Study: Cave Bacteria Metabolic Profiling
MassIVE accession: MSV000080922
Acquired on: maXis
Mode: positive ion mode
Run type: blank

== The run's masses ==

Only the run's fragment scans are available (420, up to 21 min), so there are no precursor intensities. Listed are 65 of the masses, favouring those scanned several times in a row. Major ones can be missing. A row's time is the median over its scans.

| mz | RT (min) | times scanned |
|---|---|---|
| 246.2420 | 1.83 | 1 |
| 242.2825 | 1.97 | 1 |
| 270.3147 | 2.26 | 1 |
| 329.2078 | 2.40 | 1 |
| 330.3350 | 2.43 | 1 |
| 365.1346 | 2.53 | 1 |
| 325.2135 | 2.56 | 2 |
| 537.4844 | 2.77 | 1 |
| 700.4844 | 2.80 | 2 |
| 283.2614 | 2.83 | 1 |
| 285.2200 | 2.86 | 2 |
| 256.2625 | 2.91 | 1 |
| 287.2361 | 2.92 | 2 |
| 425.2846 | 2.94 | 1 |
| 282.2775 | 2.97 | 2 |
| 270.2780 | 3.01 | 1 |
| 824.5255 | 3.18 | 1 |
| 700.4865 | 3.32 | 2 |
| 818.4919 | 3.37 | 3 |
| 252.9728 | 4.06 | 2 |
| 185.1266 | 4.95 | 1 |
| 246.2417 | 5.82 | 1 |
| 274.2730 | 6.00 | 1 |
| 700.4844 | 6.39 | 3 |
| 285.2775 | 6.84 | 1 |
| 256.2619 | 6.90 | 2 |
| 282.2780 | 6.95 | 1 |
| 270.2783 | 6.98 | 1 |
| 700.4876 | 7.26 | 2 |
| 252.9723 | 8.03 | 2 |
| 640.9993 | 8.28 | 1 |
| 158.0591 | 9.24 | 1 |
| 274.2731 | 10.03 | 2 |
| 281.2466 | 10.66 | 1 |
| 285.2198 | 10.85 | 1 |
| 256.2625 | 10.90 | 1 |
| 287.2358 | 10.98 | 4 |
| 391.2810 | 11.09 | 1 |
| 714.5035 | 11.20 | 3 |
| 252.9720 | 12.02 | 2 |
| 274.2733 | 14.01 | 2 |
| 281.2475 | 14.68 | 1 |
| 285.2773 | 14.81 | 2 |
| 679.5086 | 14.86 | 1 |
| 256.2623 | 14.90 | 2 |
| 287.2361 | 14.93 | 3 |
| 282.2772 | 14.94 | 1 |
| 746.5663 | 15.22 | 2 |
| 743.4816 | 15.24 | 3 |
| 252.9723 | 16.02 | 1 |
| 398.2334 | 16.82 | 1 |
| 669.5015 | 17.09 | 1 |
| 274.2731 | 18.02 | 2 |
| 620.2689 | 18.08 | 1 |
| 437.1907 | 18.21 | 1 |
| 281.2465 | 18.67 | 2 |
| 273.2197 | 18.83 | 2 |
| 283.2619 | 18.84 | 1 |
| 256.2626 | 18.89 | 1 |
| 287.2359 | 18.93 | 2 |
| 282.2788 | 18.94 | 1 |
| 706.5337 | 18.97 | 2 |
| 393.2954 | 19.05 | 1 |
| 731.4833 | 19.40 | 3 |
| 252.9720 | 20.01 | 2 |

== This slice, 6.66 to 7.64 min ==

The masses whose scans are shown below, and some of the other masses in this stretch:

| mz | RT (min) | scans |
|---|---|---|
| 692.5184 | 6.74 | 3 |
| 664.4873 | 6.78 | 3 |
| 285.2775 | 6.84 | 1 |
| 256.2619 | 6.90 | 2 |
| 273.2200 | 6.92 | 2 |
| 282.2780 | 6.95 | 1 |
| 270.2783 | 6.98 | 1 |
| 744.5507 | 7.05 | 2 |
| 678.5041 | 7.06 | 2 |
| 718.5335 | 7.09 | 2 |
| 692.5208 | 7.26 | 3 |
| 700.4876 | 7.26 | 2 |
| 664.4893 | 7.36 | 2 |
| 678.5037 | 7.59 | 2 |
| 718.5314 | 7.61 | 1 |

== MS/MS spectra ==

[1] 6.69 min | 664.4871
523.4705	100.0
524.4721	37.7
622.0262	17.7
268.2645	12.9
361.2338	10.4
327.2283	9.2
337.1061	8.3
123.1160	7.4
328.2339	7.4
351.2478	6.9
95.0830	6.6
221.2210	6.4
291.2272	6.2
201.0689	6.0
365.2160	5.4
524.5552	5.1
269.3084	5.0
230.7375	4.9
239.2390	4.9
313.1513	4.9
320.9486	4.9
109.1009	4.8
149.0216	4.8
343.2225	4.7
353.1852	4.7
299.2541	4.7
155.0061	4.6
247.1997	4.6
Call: Fragments are those of a phosphatidylethanolamine. Mass fits PE 30:0, C35H70NO8P, as [M+H]+.
Peaks: 109.1009 C8H13+ | 123.1160 C9H15+ | 149.0216 C8H5O3+ | 239.2390 C16H31O+ | 268.2645 C17H34NO+ | 353.1852 C19H30O4P+ | 361.2338 C22H33O4+ | 523.4705 C33H63O4+ loss of C2H8NO4P

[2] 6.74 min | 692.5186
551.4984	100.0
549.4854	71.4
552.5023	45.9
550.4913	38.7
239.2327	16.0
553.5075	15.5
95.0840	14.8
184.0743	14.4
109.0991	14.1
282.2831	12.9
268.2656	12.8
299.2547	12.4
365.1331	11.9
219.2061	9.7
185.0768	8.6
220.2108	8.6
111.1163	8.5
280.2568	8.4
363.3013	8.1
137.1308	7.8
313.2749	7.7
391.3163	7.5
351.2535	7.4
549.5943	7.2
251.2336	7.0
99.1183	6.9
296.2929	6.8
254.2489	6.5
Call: The ion is C37H75NO8P+. Confidence 0.94. Class: Glycerophospholipids.
Peaks: 95.0840 C7H11+ | 99.1183 C7H15+ | 111.1163 C8H15+ | 137.1308 C10H17+ | 254.2489 C16H32NO+ | 268.2656 C17H34NO+ | 296.2929 C19H38NO+ | 299.2547 C18H35O3+ | 313.2749 C19H37O3+ | 351.2535 C21H35O4+ | 550.4913 C31H69NO4P+ loss of C6H6O4

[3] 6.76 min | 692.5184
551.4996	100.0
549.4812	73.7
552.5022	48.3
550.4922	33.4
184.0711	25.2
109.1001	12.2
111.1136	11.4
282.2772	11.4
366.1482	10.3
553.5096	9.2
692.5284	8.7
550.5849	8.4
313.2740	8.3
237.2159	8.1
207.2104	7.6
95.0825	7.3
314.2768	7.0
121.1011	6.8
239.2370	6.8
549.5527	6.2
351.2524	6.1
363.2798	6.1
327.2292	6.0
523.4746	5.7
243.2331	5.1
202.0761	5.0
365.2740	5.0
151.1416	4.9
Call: The ion is C37H75NO8P+. Confidence 1.00. Class: Glycerophospholipids.
Peaks: 109.1001 C8H13+ | 121.1011 C9H13+ | 207.2104 C15H27+ | 239.2370 C16H31O+ | 243.2331 C15H31O2+ | 282.2772 C18H36NO+ | 313.2740 C19H37O3+ | 351.2524 C21H35O4+ | 523.4746 C33H63O4+ loss of C4H12NO4P | 550.4922 C31H69NO4P+ loss of C6H6O4 | 692.5284 C37H75NO8P+ precursor

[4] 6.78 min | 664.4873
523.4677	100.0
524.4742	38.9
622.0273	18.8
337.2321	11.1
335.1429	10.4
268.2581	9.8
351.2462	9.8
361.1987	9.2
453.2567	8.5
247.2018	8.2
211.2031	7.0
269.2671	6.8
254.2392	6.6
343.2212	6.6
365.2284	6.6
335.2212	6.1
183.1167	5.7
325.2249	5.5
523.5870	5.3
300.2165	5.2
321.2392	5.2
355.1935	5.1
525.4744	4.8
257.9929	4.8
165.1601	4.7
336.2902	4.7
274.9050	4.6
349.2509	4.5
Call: [M+H]+ of PE 30:0, C35H70NO8P (rule-based lipid annotation).
Peaks: 300.2165 C16H30NO4+ | 321.2392 C20H33O3+ | 335.2212 C20H31O4+ | 336.2902 C21H38NO2+ | 453.2567 C21H42O8P+

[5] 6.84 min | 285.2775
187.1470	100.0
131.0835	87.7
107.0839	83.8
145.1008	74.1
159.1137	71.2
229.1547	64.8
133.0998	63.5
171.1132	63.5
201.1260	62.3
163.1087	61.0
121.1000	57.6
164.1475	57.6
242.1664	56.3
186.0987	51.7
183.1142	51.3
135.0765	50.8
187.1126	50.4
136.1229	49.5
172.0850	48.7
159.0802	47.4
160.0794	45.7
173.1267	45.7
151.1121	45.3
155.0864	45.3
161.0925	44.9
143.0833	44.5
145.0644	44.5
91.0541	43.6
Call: Ion formula probably C18H37O2+. A better scan would help confirm this.

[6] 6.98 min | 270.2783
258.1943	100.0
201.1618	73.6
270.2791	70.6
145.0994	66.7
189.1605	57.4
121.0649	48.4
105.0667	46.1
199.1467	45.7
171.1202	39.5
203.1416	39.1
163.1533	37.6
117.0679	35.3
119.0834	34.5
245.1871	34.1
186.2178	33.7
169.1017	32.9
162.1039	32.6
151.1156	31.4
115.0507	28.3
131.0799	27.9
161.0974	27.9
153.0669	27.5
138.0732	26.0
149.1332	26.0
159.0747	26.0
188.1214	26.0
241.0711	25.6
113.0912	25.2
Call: Formula: undetermined. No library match.

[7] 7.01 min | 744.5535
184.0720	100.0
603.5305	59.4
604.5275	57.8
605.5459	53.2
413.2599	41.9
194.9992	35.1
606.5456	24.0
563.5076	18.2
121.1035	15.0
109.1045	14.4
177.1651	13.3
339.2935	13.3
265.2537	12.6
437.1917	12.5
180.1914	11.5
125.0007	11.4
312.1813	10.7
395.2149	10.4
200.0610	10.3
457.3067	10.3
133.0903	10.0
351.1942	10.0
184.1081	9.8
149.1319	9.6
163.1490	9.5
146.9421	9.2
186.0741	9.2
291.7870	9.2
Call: Ion formula probably C41H79NO8P+. Confidence 0.87. Class: Glycerophospholipids.
Peaks: 125.0007 C2H6O4P+ | 149.1319 C11H17+ | 163.1490 C12H19+ | 177.1651 C13H21+ | 184.0720 C5H15NO4P+ | 184.1081 C6H19NO3P+ | 265.2537 C18H33O+ | 312.1813 C16H26NO5+ | 457.3067 C25H46O5P+ | 563.5076 C36H67O4+ loss of C5H12NO4P | 606.5456 C38H72NO4+ loss of C3H7O4P

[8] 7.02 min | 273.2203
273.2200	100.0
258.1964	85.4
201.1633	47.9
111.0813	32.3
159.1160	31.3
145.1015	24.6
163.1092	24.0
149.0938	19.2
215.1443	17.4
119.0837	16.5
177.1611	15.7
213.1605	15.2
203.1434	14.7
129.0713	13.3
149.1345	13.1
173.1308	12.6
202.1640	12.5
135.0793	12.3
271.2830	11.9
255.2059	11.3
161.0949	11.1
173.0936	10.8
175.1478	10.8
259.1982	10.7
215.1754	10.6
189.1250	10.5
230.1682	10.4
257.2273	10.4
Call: The ion is C19H29O+. Confidence 0.91.
Peaks: 111.0813 C7H11O+ loss of C12H18 | 119.0837 C9H11+ loss of C10H18O | 129.0713 C10H9+ loss of C9H20O | 135.0793 C9H11O+ loss of C10H18 | 145.1015 C11H13+ loss of C8H16O | 149.1345 C11H17+ loss of C8H12O | 159.1160 C12H15+ loss of C7H14O | 161.0949 C11H13O+ loss of C8H16 | 173.1308 C13H17+ loss of C6H12O | 175.1478 C13H19+ loss of C6H10O | 201.1633 C15H21+ loss of C4H8O | 203.1434 C14H19O+ loss of C5H10 | 215.1443 C15H19O+ loss of C4H10 | 273.2200 C19H29O+ precursor

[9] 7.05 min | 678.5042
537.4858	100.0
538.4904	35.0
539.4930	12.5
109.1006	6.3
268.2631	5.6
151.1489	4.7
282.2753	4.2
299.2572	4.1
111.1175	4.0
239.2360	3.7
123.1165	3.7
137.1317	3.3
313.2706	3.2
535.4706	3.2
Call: Level 3: PE 31:0 | C36H72NO8P | [M+H]+. Only the total of carbons and double bonds is known.
Peaks: 109.1006 C8H13+ | 111.1175 C8H15+ | 151.1489 C11H19+ | 268.2631 C17H34NO+ | 299.2572 C18H35O3+ | 537.4858 C34H65O4+ loss of C2H8NO4P

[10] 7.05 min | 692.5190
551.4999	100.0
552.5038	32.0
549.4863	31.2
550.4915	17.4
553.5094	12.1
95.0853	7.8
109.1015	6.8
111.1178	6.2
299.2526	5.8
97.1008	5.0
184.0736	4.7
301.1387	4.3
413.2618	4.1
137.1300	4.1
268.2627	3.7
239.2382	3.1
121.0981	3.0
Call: PE 32:0, C37H74NO8P, [M+H]+; phosphatidylethanolamine by its class-specific fragments.
Peaks: 95.0853 C7H11+ | 97.1008 C7H13+ | 109.1015 C8H13+ | 111.1178 C8H15+ | 413.2618 C19H42O7P+ | 550.4915 C31H69NO4P+ loss of C6H6O4 | 551.4999 C35H67O4+ loss of C2H8NO4P

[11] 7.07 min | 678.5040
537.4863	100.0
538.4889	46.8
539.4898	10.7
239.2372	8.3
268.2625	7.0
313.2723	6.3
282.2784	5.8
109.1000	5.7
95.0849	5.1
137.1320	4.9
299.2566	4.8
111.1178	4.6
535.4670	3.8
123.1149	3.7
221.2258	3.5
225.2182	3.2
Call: PE 31:0, C36H72NO8P, [M+H]+; phosphatidylethanolamine by its class-specific fragments.
Peaks: 95.0849 C7H11+ | 109.1000 C8H13+ | 111.1178 C8H15+ | 137.1320 C10H17+ | 239.2372 C16H31O+ | 268.2625 C17H34NO+ | 282.2784 C18H36NO+ | 299.2566 C18H35O3+ | 313.2723 C19H37O3+ | 537.4863 C34H65O4+ loss of C2H8NO4P

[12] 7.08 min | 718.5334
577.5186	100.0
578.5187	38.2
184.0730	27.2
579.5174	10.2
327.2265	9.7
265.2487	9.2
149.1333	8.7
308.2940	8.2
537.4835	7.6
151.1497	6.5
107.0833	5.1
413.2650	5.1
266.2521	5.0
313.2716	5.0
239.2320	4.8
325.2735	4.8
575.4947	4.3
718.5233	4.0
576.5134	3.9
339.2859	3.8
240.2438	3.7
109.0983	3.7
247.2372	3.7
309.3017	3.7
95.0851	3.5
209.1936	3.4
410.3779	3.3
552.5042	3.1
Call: The ion is C39H77NO8P+. Confidence 1.00. Class: Glycerophospholipids.
Peaks: 149.1333 C11H17+ | 151.1497 C11H19+ | 184.0730 C5H15NO4P+ | 308.2940 C20H38NO+ | 313.2716 C19H37O3+ | 325.2735 C20H37O3+ | 413.2650 C19H42O7P+ | 577.5186 C37H69O4+ loss of C2H8NO4P | 579.5174 C33H72O5P+ loss of C6H5NO3

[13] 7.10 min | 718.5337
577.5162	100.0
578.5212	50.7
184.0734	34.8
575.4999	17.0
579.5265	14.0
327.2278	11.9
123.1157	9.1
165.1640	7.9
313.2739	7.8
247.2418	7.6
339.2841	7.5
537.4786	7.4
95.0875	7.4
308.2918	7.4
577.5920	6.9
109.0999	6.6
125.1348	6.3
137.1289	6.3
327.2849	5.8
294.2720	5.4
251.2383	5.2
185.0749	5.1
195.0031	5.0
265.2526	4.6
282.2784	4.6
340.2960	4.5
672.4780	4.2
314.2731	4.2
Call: The ion is C39H77NO8P+. Confidence 0.99.
Peaks: 95.0875 C7H11+ | 109.0999 C8H13+ | 123.1157 C9H15+ | 165.1640 C12H21+ | 184.0734 C5H15NO4P+ | 195.0031 C5H8O6P+ | 247.2418 C18H31+ | 251.2383 C17H31O+ | 265.2526 C18H33O+ | 282.2784 C18H36NO+ | 308.2918 C20H38NO+ | 313.2739 C19H37O3+ | 327.2278 C15H36O5P+ | 577.5162 C37H69O4+ loss of C2H8NO4P

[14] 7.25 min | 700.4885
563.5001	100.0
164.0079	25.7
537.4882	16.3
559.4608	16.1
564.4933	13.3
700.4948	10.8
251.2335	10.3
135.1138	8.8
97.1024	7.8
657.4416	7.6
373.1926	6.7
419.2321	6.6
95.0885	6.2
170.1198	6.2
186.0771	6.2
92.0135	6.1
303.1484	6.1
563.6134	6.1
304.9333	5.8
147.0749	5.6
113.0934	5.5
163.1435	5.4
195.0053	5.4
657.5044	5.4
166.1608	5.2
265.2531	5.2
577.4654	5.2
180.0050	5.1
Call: Ion formula probably C36H72NNaO8P+. Confidence 0.57.
Peaks: 97.1024 C7H13+ | 164.0079 C2H8NNaO4P+ | 166.1608 C11H20N+ | 186.0771 C8H12NO4+ | 251.2335 C15H32NaO+ | 563.5001 C34H68NaO4+ loss of C2H4NO4P | 657.4416 C34H67NaO8P+ loss of C2H5N | 700.4948 C36H72NNaO8P+ precursor

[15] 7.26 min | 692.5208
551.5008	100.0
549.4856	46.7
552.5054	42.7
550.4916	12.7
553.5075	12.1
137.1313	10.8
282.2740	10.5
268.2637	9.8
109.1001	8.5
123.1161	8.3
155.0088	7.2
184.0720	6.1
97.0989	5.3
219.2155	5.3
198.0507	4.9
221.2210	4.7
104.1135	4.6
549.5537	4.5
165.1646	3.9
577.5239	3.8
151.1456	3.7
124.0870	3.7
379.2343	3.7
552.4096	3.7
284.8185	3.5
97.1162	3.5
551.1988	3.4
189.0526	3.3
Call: The ion is C37H75NO8P+. Confidence 1.00. Class: Glycerophospholipids.
Peaks: 109.1001 C8H13+ | 123.1161 C9H15+ | 137.1313 C10H17+ | 155.0088 C3H8O5P+ | 184.0720 C5H15NO4P+ | 198.0507 C5H13NO5P+ | 268.2637 C17H34NO+ | 551.5008 C35H67O4+ loss of C2H8NO4P

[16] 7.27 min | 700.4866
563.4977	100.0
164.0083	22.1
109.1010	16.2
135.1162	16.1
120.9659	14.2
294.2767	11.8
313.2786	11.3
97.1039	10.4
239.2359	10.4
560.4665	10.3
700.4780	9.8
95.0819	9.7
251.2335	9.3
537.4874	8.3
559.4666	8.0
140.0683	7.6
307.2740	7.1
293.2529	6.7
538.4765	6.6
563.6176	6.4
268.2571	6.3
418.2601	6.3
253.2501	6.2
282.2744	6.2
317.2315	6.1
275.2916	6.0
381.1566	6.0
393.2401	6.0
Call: A weak lead: PE 31:0, C36H72NO8P, [M+Na]+. Confidence 0.57.
Peaks: 109.1010 C8H13+ | 140.0683 C5H11NNaO2+ | 164.0083 C2H8NNaO4P+ | 239.2359 C16H31O+ | 251.2335 C15H32NaO+ | 253.2501 C17H33O+ | 317.2315 C17H33O5+ | 418.2601 C17H41NO8P+ | 559.4666 C34H64NaO4+ loss of C2H8NO4P

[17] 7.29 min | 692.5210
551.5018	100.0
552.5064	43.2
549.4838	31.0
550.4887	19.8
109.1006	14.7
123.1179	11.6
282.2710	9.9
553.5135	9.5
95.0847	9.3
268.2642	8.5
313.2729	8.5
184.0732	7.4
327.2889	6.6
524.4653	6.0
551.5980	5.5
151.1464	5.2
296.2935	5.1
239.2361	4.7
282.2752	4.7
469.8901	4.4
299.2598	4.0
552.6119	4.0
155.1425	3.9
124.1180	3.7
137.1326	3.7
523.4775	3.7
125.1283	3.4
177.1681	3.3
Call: The ion is C37H75NO8P+. Confidence 1.00. Class: Glycerophospholipids.
Peaks: 95.0847 C7H11+ | 109.1006 C8H13+ | 123.1179 C9H15+ | 151.1464 C11H19+ | 184.0732 C5H15NO4P+ | 239.2361 C16H31O+ | 268.2642 C17H34NO+ | 296.2935 C19H38NO+ | 299.2598 C18H35O3+ | 313.2729 C19H37O3+ | 327.2889 C20H39O3+ | 551.5018 C35H67O4+ loss of C2H8NO4P

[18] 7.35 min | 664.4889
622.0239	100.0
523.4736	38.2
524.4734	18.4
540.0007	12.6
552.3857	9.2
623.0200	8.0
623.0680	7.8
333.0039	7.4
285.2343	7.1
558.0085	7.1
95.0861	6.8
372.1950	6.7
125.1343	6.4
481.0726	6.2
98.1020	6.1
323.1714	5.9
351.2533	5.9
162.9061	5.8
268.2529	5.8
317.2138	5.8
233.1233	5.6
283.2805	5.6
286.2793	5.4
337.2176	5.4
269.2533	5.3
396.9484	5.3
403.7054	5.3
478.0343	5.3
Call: phosphatidylethanolamine; PE 30:0; C35H70NO8P; [M+H]+.
Peaks: 95.0861 C7H11+ | 125.1343 C9H17+ | 351.2533 C21H35O4+ | 523.4736 C33H63O4+ loss of C2H8NO4P

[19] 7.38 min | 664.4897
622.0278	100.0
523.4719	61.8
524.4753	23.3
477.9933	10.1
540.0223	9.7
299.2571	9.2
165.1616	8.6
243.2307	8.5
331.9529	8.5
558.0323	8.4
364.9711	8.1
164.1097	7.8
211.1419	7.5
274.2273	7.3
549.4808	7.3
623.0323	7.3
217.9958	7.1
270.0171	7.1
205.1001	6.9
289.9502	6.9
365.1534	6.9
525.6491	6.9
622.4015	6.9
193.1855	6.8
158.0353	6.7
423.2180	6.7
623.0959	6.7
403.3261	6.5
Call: Fragments are those of a phosphatidylethanolamine. Mass fits PE 30:0, C35H70NO8P, as [M+H]+.
Peaks: 243.2307 C15H31O2+ | 299.2571 C18H35O3+ | 423.2180 C19H36O8P+ | 523.4719 C33H63O4+ loss of C2H8NO4P

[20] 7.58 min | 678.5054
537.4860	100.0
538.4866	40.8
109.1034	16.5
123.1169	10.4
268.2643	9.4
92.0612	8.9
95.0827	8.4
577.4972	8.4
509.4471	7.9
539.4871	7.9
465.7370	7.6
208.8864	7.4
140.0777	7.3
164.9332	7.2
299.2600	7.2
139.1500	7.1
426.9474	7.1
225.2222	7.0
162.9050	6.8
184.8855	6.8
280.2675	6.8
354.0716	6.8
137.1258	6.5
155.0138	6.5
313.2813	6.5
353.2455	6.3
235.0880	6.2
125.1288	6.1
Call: phosphatidylethanolamine; PE 31:0; C36H72NO8P; [M+H]+.
Peaks: 123.1169 C9H15+ | 139.1500 C10H19+ | 225.2222 C15H29O+ | 268.2643 C17H34NO+ | 299.2600 C18H35O3+ | 537.4860 C34H65O4+ loss of C2H8NO4P | 577.4972 C33H70O5P+ loss of C3H3NO3

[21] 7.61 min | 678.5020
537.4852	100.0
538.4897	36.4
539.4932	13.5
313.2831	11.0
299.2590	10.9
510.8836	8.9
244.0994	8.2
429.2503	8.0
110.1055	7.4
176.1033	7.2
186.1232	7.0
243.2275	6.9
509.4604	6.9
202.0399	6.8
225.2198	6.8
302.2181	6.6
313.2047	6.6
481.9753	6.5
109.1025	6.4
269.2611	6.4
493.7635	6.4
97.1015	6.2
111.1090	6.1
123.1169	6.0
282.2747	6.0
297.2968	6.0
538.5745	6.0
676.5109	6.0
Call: Ion formula probably C36H73NO8P+. Confidence 0.74. Class: Glycerophospholipids.
Peaks: 97.1015 C7H13+ | 109.1025 C8H13+ | 123.1169 C9H15+ | 225.2198 C15H29O+ | 244.0994 C14H14NO3+ | 299.2590 C18H35O3+ | 509.4604 C32H61O4+ loss of C4H12NO4P | 537.4852 C34H65O4+ loss of C2H8NO4P

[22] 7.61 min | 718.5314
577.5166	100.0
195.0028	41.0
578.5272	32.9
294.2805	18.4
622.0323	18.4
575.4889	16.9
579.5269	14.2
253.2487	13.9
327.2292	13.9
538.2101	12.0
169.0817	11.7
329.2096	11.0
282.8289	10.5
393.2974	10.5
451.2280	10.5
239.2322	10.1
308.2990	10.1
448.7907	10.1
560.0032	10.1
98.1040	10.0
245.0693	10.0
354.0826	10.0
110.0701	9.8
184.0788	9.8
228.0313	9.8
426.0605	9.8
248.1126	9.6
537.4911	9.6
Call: Ion formula probably C39H77NO8P+. Confidence 0.57.
Peaks: 294.2805 C19H36NO+ | 393.2974 C24H41O4+ | 537.4911 C34H65O4+ loss of C5H12NO4P | 577.5166 C37H69O4+ loss of C2H8NO4P | 578.5272 C33H73NO4P+ loss of C6H4O4

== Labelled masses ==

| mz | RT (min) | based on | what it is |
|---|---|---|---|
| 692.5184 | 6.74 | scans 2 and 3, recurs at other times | C37H75NO8P+ (perhaps background, or a peak's tail) |
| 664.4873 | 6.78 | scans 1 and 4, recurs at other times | PE 30:0, C35H70NO8P [M+H]+ (perhaps background, or a peak's tail) |
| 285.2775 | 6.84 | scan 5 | tentatively C18H37O2+ |
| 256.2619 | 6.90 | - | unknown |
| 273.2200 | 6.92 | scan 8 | C19H29O+ |
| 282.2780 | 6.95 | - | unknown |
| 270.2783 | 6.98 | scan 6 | unknown |
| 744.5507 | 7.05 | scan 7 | tentatively C41H79NO8P+ |
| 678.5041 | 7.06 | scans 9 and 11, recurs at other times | PE 31:0, C36H72NO8P [M+H]+ (perhaps background, or a peak's tail) |
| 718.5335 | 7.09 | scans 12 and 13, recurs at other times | C39H77NO8P+ (perhaps background, or a peak's tail) |
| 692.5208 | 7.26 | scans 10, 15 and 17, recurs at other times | PE 32:0, C37H74NO8P [M+H]+ (perhaps background, or a peak's tail) |
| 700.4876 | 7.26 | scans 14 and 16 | tentatively PE 31:0, C36H72NO8P [M+Na]+ |
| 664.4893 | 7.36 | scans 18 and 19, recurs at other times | PE 30:0, C35H70NO8P [M+H]+ (perhaps background, or a peak's tail) |
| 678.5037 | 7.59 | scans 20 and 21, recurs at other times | PE 31:0, C36H72NO8P [M+H]+ (perhaps background, or a peak's tail) |
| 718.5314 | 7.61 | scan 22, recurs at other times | tentatively C39H77NO8P+ (perhaps background, or a peak's tail) |